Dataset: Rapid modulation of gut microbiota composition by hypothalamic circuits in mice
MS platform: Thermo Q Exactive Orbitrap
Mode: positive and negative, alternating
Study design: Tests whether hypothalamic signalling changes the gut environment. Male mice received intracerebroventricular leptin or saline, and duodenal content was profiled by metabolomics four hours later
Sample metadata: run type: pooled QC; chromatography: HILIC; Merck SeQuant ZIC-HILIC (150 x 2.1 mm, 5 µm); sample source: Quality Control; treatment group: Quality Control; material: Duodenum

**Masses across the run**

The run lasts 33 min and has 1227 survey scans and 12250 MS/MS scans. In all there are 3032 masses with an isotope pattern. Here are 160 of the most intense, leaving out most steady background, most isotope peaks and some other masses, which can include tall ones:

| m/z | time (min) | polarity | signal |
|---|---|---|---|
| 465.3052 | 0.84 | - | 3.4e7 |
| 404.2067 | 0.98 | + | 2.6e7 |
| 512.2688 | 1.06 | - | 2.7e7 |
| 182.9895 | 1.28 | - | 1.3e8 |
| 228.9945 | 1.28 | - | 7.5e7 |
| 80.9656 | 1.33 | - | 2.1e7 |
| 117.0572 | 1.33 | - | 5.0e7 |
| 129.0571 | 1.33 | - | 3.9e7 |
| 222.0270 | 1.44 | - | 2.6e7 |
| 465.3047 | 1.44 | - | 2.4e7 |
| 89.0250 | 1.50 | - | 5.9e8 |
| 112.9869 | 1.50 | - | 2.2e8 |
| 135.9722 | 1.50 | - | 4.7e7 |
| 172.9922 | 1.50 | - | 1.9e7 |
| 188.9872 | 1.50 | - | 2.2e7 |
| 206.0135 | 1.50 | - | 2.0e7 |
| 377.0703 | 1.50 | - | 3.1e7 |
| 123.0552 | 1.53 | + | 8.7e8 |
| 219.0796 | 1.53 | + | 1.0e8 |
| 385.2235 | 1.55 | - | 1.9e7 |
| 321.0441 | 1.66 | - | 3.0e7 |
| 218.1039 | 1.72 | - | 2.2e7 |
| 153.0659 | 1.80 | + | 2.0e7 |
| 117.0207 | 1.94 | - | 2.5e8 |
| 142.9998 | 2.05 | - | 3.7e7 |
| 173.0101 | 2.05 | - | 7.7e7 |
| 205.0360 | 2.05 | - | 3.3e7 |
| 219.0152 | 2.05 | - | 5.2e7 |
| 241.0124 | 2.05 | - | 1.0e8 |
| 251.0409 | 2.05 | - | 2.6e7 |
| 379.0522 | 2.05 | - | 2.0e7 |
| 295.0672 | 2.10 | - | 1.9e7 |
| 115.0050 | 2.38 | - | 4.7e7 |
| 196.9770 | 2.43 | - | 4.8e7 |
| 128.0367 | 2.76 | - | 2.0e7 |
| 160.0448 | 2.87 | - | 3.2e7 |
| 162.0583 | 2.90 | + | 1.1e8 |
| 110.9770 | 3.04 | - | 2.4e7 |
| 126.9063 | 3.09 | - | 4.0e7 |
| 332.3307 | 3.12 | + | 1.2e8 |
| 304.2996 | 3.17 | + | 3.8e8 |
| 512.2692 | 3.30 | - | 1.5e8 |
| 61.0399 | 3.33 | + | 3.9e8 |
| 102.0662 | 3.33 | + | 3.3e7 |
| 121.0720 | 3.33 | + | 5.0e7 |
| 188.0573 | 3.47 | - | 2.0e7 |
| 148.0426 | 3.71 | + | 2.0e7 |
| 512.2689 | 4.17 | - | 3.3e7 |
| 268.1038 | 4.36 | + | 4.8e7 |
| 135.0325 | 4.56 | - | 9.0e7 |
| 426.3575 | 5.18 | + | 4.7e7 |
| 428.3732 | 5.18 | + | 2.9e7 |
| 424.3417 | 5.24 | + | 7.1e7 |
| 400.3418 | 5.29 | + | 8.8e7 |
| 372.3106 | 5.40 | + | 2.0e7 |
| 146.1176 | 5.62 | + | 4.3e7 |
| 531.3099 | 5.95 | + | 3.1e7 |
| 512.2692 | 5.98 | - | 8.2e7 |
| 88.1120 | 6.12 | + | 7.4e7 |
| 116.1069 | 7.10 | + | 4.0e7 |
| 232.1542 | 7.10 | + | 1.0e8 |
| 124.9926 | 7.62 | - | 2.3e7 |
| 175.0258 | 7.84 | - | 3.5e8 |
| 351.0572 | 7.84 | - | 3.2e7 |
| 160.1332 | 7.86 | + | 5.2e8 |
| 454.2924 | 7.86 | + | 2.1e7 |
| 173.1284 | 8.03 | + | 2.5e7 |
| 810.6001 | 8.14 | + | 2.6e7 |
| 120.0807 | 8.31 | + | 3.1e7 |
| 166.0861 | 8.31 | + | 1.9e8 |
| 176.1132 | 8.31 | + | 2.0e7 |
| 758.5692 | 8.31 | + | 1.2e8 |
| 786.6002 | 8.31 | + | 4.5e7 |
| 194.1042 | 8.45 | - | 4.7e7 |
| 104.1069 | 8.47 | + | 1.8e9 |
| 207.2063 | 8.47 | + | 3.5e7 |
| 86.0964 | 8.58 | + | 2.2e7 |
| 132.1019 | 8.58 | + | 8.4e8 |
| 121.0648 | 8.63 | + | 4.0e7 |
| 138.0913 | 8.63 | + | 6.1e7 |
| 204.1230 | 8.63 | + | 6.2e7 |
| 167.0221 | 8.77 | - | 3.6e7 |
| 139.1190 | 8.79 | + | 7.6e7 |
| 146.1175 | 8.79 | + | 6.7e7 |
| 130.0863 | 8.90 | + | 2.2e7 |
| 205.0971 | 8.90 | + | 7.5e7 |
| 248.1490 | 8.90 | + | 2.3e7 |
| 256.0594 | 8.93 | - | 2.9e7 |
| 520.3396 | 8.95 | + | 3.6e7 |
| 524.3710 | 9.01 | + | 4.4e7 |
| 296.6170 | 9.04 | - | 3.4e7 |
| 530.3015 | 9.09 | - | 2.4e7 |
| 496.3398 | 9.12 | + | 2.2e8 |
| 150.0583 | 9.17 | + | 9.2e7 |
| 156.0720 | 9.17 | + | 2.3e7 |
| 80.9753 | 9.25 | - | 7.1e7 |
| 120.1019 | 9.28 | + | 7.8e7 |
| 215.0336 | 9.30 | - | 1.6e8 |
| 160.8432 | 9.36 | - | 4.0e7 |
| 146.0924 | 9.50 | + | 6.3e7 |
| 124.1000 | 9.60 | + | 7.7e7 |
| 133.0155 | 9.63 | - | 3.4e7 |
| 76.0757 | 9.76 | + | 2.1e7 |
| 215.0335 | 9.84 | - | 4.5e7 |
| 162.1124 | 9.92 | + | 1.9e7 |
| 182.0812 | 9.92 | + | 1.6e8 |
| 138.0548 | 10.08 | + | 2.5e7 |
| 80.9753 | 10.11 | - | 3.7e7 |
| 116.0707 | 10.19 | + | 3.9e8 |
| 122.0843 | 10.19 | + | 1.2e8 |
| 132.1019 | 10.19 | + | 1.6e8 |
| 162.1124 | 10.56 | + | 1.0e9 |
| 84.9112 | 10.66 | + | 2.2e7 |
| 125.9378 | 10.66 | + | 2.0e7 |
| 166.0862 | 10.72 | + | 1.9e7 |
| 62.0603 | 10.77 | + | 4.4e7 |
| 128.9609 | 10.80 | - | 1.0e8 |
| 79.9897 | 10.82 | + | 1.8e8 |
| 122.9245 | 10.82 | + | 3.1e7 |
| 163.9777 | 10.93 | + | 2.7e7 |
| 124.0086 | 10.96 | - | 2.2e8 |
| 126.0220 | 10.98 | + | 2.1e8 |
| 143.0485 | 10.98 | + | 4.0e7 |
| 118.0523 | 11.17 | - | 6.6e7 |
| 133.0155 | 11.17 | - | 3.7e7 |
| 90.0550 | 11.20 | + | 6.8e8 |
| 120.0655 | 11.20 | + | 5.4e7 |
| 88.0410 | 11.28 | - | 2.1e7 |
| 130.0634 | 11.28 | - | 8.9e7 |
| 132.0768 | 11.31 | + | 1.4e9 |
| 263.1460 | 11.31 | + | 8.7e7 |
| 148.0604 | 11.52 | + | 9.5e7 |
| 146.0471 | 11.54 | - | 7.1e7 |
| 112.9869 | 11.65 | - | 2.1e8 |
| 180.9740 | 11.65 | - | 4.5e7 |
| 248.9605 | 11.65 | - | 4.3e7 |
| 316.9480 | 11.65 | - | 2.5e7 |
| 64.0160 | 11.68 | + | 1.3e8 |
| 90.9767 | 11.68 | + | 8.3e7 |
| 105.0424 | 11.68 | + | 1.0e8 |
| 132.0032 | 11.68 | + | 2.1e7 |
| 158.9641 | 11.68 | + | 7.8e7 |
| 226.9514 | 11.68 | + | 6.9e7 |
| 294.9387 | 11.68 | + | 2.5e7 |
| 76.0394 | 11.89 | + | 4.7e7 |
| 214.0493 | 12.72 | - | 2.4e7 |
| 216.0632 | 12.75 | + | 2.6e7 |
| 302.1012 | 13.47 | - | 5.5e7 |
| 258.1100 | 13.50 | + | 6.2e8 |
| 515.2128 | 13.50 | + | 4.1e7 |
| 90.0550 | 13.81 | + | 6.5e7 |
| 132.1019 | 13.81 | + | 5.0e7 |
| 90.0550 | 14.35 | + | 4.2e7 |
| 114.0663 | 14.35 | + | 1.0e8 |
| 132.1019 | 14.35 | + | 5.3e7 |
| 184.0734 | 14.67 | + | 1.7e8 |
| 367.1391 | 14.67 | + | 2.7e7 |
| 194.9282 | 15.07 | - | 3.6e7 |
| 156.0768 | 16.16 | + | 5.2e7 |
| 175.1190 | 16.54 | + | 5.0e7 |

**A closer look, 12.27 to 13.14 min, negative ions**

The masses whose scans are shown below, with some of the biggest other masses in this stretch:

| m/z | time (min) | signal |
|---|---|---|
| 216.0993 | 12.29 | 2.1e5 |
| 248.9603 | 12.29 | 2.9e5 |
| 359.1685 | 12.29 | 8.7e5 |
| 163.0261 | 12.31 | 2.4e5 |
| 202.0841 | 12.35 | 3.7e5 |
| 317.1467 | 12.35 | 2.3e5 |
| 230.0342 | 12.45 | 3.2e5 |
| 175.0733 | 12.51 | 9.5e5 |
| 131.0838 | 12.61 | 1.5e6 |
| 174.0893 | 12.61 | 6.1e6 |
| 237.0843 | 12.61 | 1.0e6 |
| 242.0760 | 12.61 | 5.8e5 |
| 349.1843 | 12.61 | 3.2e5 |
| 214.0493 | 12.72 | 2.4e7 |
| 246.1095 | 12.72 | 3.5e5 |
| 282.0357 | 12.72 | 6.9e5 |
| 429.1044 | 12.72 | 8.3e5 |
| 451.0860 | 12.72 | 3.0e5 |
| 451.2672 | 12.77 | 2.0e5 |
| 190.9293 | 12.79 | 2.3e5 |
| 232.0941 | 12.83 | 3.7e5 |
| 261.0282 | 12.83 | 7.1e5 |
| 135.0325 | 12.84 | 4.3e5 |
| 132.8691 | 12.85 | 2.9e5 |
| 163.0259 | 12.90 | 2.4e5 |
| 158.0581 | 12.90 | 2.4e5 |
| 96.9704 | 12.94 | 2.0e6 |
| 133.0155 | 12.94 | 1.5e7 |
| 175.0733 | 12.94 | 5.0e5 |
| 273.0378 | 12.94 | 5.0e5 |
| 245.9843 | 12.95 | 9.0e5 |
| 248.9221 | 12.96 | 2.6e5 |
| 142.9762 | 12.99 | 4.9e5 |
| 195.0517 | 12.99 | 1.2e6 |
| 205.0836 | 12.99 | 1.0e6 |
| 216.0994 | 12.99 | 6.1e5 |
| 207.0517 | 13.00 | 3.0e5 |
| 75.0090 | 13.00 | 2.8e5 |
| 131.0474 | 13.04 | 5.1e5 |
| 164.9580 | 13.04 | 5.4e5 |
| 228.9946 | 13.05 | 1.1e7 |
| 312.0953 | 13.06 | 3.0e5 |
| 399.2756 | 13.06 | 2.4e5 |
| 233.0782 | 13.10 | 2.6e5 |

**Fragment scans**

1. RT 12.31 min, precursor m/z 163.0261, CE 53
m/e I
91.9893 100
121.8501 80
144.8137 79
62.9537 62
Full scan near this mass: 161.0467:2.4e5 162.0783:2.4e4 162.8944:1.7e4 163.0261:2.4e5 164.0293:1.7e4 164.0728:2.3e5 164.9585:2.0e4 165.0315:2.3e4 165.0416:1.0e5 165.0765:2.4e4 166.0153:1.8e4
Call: Best ion formula, uncertain: C6H3N4O2-. Some main peaks are unassigned, so the spectrum may be mixed.

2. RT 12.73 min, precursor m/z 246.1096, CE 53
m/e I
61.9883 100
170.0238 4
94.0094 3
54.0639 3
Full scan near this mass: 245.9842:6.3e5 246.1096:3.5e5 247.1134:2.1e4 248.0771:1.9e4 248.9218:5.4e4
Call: Ion formula C9H16N3O5-; adduct and structure open.

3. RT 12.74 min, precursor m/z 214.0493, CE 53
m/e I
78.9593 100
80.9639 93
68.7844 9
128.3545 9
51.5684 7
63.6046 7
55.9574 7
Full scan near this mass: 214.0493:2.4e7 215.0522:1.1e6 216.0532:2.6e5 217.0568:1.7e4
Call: Best ion formula, uncertain: C5H13NO6P-.
Assigned peaks: m/z 78.9593 O3P-

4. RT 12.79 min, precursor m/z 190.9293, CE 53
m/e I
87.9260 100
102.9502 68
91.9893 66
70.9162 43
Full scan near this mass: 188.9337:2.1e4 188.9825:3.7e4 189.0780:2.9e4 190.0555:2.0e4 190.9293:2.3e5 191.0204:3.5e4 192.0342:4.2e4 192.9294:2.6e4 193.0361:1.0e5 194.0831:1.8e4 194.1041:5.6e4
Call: Reads as inorganic or metal-containing ion.

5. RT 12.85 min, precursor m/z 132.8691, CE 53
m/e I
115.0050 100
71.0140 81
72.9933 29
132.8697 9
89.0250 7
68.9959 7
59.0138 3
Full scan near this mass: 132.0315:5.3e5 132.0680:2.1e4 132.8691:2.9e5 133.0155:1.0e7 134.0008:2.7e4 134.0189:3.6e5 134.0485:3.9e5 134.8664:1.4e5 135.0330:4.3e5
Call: Not annotated. The spectrum may be mixed.

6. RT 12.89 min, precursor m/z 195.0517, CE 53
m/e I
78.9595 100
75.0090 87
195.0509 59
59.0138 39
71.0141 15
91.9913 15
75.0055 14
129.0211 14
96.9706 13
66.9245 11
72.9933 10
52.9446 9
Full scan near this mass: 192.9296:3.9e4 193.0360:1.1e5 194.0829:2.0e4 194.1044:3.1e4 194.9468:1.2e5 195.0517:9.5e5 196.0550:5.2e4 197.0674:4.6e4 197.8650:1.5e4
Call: Ion formula C6H11O7-; adduct and structure open. This scan alone may not settle the call.
Chance of each structure for C6H12O7 [M-H]-: 0.11 Gluconic acid, O=C(O)C(O)C(O)C(O)C(O)CO; 0.05 2-hydroperoxy-6-(hydroxymethyl)oxane-3,4,5-triol, OCC1OC(OO)C(O)C(O)C1O; 0.05 6-(hydroxymethyl)oxane-2,2,3,4,5-pentol, OCC1OC(O)(O)C(O)C(O)C1O; 0.03 6-(hydroxymethyl)oxane-2,3,3,4,5-pentol, OCC1OC(O)C(O)(O)C(O)C1O; 0.03 2,5-bis(hydroxymethyl)oxolane-2,3,4,5-tetrol, OCC1(O)OC(O)(CO)C(O)C1O; 0.73 not listed
Assigned peaks: m/z 195.0509 precursor; m/z 75.0090 C2H3O3-; m/z 72.9933 C2HO3-; m/z 71.0141 C3H3O2-; m/z 59.0138 C2H3O2-

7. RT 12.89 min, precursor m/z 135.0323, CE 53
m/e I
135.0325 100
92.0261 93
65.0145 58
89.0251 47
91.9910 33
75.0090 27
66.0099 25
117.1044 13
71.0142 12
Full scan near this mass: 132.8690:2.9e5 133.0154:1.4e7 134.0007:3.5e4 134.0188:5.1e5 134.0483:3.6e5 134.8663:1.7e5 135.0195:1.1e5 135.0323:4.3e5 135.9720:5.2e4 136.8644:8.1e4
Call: Precursor loses HNCO to 92.0261. Low-mass fragments fit 71.0142 C3H3O2-.

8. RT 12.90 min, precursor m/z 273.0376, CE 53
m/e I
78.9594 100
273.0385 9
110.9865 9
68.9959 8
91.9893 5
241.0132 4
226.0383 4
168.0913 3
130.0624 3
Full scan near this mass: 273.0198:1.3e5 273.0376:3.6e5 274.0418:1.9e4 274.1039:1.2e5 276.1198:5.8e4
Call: Ranked ion formulas (unconfirmed): C7H14O9P- 0.60. The first would be C7H15O9P as [M-H]-.

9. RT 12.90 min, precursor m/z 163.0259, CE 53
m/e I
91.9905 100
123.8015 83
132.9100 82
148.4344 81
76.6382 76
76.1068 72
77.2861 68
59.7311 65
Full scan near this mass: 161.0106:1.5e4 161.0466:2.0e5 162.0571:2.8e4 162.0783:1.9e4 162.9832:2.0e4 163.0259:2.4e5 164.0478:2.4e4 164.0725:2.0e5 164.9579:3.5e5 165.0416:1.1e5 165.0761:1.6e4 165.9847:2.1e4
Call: Best ion formula, uncertain: C6H3N4O2-. Some main peaks are unassigned, so the spectrum may be mixed.

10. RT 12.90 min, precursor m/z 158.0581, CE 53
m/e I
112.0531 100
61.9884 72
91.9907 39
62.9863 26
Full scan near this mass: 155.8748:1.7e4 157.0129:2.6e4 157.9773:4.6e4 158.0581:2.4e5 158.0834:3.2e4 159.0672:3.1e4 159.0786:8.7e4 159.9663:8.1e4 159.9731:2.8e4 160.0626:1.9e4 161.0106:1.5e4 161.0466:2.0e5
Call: Best ion formula, uncertain: C3H13NO4P-.

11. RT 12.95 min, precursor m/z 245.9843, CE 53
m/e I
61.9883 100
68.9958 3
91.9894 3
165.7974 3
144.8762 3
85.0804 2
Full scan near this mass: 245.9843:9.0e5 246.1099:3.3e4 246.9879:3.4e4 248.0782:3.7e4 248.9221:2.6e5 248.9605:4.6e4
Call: Ranked ion formulas (unconfirmed): C4H9NO7PS- 0.17.

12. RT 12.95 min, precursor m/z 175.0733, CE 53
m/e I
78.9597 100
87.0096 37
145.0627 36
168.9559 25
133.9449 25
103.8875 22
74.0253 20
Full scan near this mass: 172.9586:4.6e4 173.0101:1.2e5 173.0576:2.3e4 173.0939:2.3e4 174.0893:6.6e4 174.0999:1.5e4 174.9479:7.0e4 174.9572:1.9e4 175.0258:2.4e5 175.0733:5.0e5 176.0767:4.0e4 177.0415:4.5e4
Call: Precursor loses CH2O to 145.0627. Low-mass fragments fit 74.0253 C2H4NO2-. Commonly read as 74.0253 (glycinate), though other structures fit.

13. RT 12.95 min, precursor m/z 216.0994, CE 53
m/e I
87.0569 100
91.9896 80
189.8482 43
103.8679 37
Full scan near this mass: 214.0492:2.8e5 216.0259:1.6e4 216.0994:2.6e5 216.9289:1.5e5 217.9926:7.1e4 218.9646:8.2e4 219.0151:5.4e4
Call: [M-H]- of C8H15N3O4; a weak lead is Alanyl-l-glutamine, CC(N)C(=O)NC(CCC(N)=O)C(=O)O or something close to it. Likely class: Carboxylic acids and derivatives. This scan alone may not settle the call.
Assigned peaks: m/z 87.0569 C3H7N2O-

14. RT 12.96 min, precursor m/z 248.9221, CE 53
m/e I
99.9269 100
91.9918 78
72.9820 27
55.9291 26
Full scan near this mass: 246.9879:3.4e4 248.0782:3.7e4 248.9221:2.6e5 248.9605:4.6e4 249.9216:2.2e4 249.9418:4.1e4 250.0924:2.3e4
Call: Reads as inorganic or metal-containing ion.

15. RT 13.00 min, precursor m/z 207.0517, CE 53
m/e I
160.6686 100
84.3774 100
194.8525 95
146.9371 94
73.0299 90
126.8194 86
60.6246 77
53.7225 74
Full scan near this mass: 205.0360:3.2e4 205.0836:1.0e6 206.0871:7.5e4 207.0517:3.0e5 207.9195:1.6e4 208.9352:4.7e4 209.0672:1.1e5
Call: Ion formula C7H11O7-; adduct and structure open. This scan alone may not settle the call. Some main peaks are unassigned, so the spectrum may be mixed.

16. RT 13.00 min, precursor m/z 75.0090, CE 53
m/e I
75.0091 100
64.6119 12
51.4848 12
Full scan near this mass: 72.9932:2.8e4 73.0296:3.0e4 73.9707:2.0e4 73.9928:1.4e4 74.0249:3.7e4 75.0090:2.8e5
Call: Ion formula C2H3O3-; adduct and structure open. This scan alone may not settle the call.

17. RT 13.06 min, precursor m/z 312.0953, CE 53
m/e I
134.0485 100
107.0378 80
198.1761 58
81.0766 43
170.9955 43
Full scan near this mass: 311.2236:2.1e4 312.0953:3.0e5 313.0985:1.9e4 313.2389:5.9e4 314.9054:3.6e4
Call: [M+HCOO]- of C10H13N5O4; a weak lead is Adenosine, Nc1ncnc2c1ncn2C1OC(CO)C(O)C1O or something close to it.
Chance of each structure for C10H13N5O4 [M+HCOO]-: 0.34 Adenosine, Nc1ncnc2c1ncn2C1OC(CO)C(O)C1O; 0.66 not listed
Assigned peaks: m/z 134.0485 C7H6N2O-•; m/z 107.0378 C6H5NO-•

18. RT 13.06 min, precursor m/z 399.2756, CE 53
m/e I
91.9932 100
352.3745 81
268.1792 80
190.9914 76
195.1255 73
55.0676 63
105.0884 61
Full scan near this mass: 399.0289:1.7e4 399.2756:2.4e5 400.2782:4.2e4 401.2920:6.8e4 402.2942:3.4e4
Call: Best ion formula, uncertain: C22H39O6-. This scan alone may not settle the call. Some main peaks are unassigned, so the spectrum may be mixed.

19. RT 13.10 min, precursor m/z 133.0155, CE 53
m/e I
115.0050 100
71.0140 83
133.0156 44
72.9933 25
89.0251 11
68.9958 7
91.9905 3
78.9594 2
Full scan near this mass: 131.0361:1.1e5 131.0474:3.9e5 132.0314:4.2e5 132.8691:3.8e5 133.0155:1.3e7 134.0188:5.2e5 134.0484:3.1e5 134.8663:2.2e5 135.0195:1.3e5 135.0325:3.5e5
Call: Best ion formula, uncertain: C5HN4O-. This scan alone may not settle the call.

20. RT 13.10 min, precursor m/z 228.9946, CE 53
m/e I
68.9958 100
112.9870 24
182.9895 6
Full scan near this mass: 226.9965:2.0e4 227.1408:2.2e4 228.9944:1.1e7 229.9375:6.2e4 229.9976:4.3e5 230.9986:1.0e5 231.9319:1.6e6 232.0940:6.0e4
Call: Best ion formula, uncertain: C4H3F6O4-.
Assigned peaks: m/z 182.9895 C3HF6O2- loss of CH2O2; m/z 68.9958 CF3-

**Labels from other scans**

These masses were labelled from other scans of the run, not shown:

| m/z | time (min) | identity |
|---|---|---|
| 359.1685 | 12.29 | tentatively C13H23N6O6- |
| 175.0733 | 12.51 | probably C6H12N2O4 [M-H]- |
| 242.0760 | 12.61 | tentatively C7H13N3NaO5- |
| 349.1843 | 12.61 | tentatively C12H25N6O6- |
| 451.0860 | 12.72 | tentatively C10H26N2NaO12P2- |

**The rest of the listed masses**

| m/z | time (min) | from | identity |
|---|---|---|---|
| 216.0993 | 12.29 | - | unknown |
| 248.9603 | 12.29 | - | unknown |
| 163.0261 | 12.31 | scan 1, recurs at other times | tentatively C6H3N4O2- (the spectrum may be mixed) (perhaps background, or a peak's tail) |
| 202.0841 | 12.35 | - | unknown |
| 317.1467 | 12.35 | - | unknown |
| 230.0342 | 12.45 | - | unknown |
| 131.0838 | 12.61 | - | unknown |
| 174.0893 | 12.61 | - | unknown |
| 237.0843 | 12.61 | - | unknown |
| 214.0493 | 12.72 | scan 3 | tentatively C5H13NO6P-, which with 282.0357 and 429.1044 fits [M-H]- of C5H14NO6P |
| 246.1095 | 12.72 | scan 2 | C9H16N3O5- |
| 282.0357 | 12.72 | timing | probably [M-H+HCOONa]- of the molecule that gives 214.0493 (tentatively C5H14NO6P) |
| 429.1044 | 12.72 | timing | probably [2M-H]- of the molecule that gives 214.0493 (tentatively C5H14NO6P) |
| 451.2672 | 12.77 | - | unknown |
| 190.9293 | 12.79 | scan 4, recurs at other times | probably an inorganic or metal-containing ion (perhaps background, or a peak's tail) |
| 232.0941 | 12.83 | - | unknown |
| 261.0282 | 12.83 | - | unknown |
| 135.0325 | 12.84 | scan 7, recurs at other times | unknown (perhaps background, or a peak's tail) |
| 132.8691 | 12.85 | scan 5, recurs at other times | unknown (perhaps background, or a peak's tail) |
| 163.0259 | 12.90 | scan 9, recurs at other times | tentatively C6H3N4O2- (the spectrum may be mixed) (perhaps background, or a peak's tail) |
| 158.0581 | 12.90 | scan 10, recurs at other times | tentatively C3H13NO4P- (perhaps background, or a peak's tail) |
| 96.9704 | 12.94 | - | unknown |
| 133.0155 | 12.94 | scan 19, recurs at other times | tentatively C5HN4O- (perhaps background, or a peak's tail) |
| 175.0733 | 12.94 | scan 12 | unknown |
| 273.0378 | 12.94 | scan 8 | unknown |
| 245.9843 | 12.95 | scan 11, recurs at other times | unknown (perhaps background, or a peak's tail) |
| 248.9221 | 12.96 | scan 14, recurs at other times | probably an inorganic or metal-containing ion (perhaps background, or a peak's tail) |
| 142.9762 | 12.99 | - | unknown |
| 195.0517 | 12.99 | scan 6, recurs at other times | probably C6H11O7- (perhaps background, or a peak's tail) |
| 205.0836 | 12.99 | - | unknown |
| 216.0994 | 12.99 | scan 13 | tentatively Alanyl-l-glutamine or an isomer, C8H15N3O4 [M-H]- |
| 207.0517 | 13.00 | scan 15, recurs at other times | probably C7H11O7- (the spectrum may be mixed) (perhaps background, or a peak's tail) |
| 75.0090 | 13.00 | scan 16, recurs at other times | probably C2H3O3- (perhaps background, or a peak's tail) |
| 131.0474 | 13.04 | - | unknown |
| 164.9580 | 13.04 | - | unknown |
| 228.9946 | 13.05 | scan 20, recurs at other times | tentatively C4H3F6O4- (perhaps background, or a peak's tail) |
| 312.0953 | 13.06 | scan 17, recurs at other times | tentatively Adenosine or an isomer, C10H13N5O4 [M+HCOO]- (perhaps background, or a peak's tail) |
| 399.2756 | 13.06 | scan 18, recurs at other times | tentatively C22H39O6- (the spectrum may be mixed) (perhaps background, or a peak's tail) |
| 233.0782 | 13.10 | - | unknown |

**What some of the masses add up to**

- At 12.72 min, 3 masses probably come from one molecule, C5H14NO6P: 214.0493 [M-H]-, 282.0357 [M-H+HCOONa]- and 429.1044 [2M-H]-.